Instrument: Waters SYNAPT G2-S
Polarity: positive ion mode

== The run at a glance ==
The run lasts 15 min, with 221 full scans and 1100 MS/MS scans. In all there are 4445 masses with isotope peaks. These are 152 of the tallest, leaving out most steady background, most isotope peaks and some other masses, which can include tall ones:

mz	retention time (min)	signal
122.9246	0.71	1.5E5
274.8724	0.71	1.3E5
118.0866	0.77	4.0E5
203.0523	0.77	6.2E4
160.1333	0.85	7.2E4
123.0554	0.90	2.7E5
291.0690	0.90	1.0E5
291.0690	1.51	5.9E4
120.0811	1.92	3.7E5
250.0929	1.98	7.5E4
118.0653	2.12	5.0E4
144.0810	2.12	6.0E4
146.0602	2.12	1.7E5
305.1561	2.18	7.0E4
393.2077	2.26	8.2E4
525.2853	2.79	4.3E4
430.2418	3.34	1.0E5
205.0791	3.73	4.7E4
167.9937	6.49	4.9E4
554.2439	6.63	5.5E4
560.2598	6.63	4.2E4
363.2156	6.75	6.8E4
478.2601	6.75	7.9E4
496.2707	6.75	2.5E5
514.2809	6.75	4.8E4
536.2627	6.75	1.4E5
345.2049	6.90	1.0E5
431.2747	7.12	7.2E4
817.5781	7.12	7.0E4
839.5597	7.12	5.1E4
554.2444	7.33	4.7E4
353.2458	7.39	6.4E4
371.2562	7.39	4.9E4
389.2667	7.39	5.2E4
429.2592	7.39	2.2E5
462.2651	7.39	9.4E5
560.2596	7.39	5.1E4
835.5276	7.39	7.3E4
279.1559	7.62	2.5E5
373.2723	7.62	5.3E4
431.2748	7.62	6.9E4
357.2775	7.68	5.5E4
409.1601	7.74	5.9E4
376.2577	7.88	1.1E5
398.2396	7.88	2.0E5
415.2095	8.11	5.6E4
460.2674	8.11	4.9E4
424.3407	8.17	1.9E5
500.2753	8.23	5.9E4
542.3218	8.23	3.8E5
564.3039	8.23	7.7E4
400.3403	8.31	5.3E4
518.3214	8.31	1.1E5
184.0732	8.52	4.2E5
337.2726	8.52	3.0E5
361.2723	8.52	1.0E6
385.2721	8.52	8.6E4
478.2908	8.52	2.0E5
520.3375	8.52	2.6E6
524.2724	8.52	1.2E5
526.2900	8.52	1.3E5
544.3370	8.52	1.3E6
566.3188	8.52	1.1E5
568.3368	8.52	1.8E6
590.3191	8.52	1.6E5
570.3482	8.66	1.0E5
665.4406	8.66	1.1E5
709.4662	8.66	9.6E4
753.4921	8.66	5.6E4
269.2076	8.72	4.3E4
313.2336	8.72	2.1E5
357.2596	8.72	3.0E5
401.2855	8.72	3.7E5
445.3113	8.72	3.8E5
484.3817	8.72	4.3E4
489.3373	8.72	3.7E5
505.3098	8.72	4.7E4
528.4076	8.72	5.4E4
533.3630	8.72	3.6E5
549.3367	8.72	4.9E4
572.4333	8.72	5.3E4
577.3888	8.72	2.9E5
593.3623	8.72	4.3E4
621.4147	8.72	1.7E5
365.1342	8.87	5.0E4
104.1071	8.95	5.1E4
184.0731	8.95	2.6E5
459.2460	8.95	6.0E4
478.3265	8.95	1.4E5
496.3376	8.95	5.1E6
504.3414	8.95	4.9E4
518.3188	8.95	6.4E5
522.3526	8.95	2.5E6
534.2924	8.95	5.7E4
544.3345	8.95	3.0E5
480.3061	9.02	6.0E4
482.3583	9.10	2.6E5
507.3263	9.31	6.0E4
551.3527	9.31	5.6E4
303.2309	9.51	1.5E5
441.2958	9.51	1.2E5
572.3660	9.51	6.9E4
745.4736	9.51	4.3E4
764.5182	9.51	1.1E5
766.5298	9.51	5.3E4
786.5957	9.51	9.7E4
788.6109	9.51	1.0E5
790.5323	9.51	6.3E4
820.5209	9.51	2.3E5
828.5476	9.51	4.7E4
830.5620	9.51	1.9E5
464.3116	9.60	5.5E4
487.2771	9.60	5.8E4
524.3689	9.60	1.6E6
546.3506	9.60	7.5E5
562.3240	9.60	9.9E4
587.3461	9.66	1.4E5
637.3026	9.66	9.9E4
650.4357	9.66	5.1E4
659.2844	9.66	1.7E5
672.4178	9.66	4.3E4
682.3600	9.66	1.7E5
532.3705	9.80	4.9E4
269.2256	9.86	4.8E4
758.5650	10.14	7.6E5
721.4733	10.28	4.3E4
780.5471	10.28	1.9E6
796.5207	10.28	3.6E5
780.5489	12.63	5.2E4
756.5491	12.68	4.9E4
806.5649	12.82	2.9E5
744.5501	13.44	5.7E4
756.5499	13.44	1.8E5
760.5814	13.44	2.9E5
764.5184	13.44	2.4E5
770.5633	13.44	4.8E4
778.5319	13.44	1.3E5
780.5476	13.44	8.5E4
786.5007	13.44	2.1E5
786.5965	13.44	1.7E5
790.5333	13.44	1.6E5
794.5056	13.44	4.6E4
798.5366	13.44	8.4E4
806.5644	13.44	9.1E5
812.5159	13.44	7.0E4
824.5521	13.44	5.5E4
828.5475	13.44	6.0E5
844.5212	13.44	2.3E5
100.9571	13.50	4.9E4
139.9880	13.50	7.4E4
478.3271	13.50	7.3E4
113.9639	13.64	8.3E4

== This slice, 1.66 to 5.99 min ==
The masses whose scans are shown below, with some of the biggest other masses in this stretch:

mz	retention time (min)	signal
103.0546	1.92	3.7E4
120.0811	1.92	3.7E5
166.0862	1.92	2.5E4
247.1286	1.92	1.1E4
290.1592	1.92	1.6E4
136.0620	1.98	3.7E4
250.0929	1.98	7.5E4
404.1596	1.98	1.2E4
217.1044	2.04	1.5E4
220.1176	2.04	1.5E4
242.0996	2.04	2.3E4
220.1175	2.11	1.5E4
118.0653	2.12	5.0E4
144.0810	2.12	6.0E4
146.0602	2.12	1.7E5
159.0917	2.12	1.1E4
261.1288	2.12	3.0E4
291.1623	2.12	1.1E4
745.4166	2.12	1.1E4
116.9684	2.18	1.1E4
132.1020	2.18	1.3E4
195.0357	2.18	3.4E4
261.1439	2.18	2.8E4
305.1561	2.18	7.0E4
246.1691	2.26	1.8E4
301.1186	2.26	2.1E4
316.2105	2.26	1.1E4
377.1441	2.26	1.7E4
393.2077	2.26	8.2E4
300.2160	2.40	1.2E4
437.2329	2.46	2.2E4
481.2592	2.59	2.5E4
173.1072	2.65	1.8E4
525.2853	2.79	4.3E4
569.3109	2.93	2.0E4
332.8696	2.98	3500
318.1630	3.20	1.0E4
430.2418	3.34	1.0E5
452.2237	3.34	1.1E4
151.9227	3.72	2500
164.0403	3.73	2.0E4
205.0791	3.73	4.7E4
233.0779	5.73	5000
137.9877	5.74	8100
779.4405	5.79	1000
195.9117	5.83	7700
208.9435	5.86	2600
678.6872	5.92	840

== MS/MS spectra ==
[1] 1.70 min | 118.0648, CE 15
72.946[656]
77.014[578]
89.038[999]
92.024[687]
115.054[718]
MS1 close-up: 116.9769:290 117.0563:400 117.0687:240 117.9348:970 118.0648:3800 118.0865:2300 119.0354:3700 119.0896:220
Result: Ion formula probably C8H8N+. Some main peaks are unassigned, so the spectrum may be mixed. The spectrum may be mixed.

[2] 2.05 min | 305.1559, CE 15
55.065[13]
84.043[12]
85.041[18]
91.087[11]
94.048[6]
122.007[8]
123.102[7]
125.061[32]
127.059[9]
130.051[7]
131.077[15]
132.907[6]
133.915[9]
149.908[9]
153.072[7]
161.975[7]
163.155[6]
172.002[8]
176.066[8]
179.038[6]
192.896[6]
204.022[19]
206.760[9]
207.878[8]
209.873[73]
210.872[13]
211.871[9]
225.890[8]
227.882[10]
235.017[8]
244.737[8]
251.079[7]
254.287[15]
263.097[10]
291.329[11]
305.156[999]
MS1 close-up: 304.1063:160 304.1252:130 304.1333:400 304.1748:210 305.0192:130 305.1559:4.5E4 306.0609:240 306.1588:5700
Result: No annotation.

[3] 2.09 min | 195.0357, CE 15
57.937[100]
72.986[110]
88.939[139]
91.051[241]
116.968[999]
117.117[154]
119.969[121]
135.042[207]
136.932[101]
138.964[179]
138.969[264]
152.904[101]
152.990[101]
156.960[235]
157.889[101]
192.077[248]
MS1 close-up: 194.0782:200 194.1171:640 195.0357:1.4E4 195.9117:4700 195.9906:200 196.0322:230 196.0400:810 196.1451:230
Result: Likely inorganic or metal-containing ion. This scan alone may not settle the call.

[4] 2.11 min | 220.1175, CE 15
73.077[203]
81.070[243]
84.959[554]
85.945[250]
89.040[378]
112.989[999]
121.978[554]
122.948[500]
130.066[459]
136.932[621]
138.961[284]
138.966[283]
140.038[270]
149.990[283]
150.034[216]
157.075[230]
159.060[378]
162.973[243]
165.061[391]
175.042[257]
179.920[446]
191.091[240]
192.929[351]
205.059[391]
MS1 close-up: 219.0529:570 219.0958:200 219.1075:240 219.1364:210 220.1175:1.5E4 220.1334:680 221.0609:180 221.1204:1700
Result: No annotation.

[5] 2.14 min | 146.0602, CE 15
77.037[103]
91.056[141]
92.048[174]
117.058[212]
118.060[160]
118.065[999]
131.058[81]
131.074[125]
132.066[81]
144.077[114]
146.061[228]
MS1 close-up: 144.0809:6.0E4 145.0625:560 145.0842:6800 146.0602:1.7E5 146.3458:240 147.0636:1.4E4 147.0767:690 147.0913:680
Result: The ion is C9H8NO+. This scan alone may not settle the call.
Peak assignments:
- m/z 117.058 C8H7N+•
- m/z 118.065 C8H8N+
- m/z 146.061 C9H8NO+ (precursor)

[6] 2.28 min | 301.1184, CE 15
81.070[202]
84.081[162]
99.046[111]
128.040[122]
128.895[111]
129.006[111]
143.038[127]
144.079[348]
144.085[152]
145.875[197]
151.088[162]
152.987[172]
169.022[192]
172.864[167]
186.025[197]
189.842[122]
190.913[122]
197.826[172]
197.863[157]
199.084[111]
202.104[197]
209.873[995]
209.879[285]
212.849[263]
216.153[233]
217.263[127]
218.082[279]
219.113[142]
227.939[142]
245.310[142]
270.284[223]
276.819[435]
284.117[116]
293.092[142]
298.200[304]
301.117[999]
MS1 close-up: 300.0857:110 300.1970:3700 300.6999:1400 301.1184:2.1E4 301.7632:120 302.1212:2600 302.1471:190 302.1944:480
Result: Unassigned.

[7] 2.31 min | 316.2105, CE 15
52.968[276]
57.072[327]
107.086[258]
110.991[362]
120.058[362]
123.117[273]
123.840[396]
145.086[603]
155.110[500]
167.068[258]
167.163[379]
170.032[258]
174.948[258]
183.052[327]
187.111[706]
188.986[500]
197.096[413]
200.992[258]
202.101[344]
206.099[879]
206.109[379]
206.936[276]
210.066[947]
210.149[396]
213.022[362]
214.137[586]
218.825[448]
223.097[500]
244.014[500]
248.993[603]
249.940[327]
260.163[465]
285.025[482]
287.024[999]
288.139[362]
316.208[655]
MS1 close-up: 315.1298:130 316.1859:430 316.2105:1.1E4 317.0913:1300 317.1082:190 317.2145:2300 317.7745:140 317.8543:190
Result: Unassigned.

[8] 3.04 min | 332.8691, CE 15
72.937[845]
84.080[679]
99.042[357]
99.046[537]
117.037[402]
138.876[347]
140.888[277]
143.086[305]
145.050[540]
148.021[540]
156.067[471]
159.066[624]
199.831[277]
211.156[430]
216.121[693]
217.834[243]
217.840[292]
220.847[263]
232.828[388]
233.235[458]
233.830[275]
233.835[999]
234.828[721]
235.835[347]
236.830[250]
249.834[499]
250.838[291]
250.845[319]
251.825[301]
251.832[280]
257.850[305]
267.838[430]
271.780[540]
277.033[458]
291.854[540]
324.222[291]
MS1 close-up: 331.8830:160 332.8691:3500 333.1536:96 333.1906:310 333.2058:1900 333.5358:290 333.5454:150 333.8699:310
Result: Unknown. The spectrum may be mixed.

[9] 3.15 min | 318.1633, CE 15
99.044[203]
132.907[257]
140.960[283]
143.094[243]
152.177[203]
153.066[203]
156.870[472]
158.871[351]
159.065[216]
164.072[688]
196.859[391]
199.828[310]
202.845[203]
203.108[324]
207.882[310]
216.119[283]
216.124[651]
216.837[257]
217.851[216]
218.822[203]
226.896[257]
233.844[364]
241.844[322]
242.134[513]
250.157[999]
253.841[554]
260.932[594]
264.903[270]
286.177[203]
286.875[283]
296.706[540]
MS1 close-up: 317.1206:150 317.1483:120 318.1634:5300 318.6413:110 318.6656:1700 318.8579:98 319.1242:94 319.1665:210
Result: Not annotated.

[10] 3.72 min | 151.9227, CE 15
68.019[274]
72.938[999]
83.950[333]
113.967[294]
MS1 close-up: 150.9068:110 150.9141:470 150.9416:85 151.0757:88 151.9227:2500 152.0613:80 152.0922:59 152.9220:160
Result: Likely inorganic or metal-containing ion. This scan alone may not settle the call.

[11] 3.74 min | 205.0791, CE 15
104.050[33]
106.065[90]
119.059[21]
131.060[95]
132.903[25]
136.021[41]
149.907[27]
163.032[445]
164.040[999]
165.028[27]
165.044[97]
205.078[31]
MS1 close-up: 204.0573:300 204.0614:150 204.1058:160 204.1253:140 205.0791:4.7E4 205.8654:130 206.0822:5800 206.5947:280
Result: C11H13N2S+; most likely C11H12N2S as [M+H]+. No structure assigned.
Candidates for C11H12N2S [M+H]+, with the chance of each:
- 6-methyl-2-prop-2-enylsulfanyl-1H-benzimidazole, C=CCSc1nc2ccc(C)cc2[nH]1: 0.38
- 4-methyl-2-prop-2-enylsulfanyl-1H-benzimidazole, C=CCSc1nc2c(C)cccc2[nH]1: 0.04
- other: 0.58
Peak assignments:
- m/z 106.065 C7H8N+
- m/z 131.060 C8H7N2+
- m/z 136.021 C7H6NS+
- m/z 163.032 C8H7N2S+
- m/z 164.040 C8H8N2S+•
- m/z 205.078 C11H13N2S+ (precursor)

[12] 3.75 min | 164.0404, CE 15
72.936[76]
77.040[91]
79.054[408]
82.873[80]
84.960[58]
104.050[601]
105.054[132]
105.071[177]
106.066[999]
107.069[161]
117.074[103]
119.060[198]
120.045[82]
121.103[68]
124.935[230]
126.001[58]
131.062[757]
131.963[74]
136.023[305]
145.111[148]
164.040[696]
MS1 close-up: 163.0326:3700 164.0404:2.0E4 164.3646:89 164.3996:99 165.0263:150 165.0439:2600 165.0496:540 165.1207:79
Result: Elutes with scan 11, whose fragments include this mass, so it may be a piece broken off in the ion source. Without that clue: No confident match or formula.

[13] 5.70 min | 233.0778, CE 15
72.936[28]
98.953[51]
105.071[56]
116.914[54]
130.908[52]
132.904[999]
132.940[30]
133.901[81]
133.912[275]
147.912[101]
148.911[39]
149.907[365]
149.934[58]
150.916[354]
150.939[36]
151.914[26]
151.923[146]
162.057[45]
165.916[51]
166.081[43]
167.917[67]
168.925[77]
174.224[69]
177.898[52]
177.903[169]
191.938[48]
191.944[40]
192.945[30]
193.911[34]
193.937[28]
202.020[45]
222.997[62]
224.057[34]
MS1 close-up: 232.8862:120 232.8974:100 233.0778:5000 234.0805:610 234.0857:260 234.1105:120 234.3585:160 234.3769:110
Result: Likely inorganic or metal-containing ion.

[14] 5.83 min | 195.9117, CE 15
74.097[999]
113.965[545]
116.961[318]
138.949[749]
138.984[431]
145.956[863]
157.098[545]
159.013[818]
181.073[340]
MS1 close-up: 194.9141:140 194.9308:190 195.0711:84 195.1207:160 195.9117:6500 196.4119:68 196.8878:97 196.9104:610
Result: Likely inorganic or metal-containing ion. This scan alone may not settle the call.

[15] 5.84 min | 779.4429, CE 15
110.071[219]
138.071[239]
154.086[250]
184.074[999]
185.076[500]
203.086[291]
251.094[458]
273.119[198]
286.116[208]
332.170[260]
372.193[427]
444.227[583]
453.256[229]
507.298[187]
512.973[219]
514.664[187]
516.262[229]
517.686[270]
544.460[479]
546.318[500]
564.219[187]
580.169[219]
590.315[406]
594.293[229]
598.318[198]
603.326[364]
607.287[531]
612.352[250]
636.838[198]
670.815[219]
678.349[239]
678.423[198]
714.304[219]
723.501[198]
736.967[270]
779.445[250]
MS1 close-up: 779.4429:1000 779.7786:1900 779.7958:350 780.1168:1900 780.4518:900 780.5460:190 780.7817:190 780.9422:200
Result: Unknown. The spectrum may be mixed.

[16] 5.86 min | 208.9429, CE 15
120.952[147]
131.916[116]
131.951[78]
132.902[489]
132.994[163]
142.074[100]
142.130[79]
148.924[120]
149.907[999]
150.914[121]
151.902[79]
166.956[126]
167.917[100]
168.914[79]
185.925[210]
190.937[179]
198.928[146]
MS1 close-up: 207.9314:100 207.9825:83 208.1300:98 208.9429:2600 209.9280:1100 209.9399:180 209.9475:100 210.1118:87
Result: Likely inorganic or metal-containing ion. This scan alone may not settle the call.

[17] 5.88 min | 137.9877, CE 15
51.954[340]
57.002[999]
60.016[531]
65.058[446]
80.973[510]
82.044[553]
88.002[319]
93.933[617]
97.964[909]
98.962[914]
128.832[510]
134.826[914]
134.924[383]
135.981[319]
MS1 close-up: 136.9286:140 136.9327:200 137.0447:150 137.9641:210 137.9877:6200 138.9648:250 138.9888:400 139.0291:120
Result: Likely inorganic or metal-containing ion. This scan alone may not settle the call.

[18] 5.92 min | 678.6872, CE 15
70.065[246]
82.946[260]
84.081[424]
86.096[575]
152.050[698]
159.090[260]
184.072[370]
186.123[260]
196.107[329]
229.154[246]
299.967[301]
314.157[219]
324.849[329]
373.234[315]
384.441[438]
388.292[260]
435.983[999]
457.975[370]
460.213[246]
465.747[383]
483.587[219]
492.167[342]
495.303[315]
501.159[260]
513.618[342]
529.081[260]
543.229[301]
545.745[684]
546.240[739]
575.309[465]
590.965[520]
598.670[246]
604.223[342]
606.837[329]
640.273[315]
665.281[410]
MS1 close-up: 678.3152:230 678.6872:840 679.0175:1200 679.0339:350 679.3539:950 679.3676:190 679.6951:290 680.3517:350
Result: Unassigned. The spectrum may be mixed.

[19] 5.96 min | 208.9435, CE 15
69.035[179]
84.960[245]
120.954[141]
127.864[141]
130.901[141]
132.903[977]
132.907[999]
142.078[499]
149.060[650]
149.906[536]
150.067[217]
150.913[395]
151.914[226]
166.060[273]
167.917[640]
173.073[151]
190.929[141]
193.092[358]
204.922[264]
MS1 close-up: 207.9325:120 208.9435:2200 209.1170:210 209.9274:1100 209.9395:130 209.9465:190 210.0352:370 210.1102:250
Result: Likely inorganic or metal-containing ion. This scan alone may not settle the call.

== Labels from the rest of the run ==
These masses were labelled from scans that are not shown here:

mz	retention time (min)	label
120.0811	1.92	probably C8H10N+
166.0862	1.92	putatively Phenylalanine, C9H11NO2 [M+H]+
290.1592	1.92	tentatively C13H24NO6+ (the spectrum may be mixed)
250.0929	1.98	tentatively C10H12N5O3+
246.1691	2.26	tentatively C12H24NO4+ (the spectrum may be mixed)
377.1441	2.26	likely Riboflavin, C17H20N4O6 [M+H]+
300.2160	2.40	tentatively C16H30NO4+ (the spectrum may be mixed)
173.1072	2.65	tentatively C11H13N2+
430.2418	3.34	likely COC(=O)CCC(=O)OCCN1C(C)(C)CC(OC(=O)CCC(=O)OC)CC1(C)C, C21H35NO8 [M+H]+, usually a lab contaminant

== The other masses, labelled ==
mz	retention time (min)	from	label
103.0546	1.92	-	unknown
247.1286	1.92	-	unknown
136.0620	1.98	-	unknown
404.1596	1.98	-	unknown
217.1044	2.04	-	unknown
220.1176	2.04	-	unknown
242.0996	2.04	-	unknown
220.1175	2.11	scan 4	unknown
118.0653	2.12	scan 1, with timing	C8H8N+, probably an in-source fragment of the molecule that gives 146.0602 (C9H8NO+)
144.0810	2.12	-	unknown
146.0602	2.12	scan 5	probably C9H8NO+
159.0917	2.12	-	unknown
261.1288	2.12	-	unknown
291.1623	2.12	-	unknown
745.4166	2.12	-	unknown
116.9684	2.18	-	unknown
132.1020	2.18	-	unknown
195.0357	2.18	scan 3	probably an inorganic or metal-containing ion
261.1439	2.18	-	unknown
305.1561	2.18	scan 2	unknown
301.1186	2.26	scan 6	unknown
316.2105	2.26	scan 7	unknown
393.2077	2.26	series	probably an ethoxylated polymer, one of a series with steps of C2H4O
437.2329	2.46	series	probably an ethoxylated polymer, one of a series with steps of C2H4O
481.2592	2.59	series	probably an ethoxylated polymer, one of a series with steps of C2H4O
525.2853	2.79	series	probably an ethoxylated polymer, one of a series with steps of C2H4O
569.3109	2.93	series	probably an ethoxylated polymer, one of a series with steps of C2H4O
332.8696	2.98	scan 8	unknown
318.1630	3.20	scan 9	unknown
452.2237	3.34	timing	probably [M+Na]+ of the molecule that gives 430.2418 (C21H35NO8), usually a lab contaminant
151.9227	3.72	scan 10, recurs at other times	probably an inorganic or metal-containing ion (perhaps background, or a peak's tail)
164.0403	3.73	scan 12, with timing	probably an in-source fragment of the molecule that gives 205.0791 (C11H12N2S)
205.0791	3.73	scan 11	probably C11H12N2S [M+H]+
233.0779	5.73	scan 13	probably an inorganic or metal-containing ion
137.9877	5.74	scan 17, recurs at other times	probably an inorganic or metal-containing ion (perhaps background, or a peak's tail)
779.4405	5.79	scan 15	unknown
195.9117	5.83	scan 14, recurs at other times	probably an inorganic or metal-containing ion (perhaps background, or a peak's tail)
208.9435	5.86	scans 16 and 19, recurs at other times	probably an inorganic or metal-containing ion (perhaps background, or a peak's tail)
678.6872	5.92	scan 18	unknown

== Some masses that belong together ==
- At 3.34 min, 2 masses probably come from one molecule, likely COC(=O)CCC(=O)OCCN1C(C)(C)CC(OC(=O)CCC(=O)OC)CC1(C)C (C21H35NO8), usually a lab contaminant: 430.2418 [M+H]+ and 452.2237 [M+Na]+.
- At 3.73 min, 2 masses probably come from one molecule, C11H12N2S: 205.0791 [M+H]+ and 164.0403 fragment.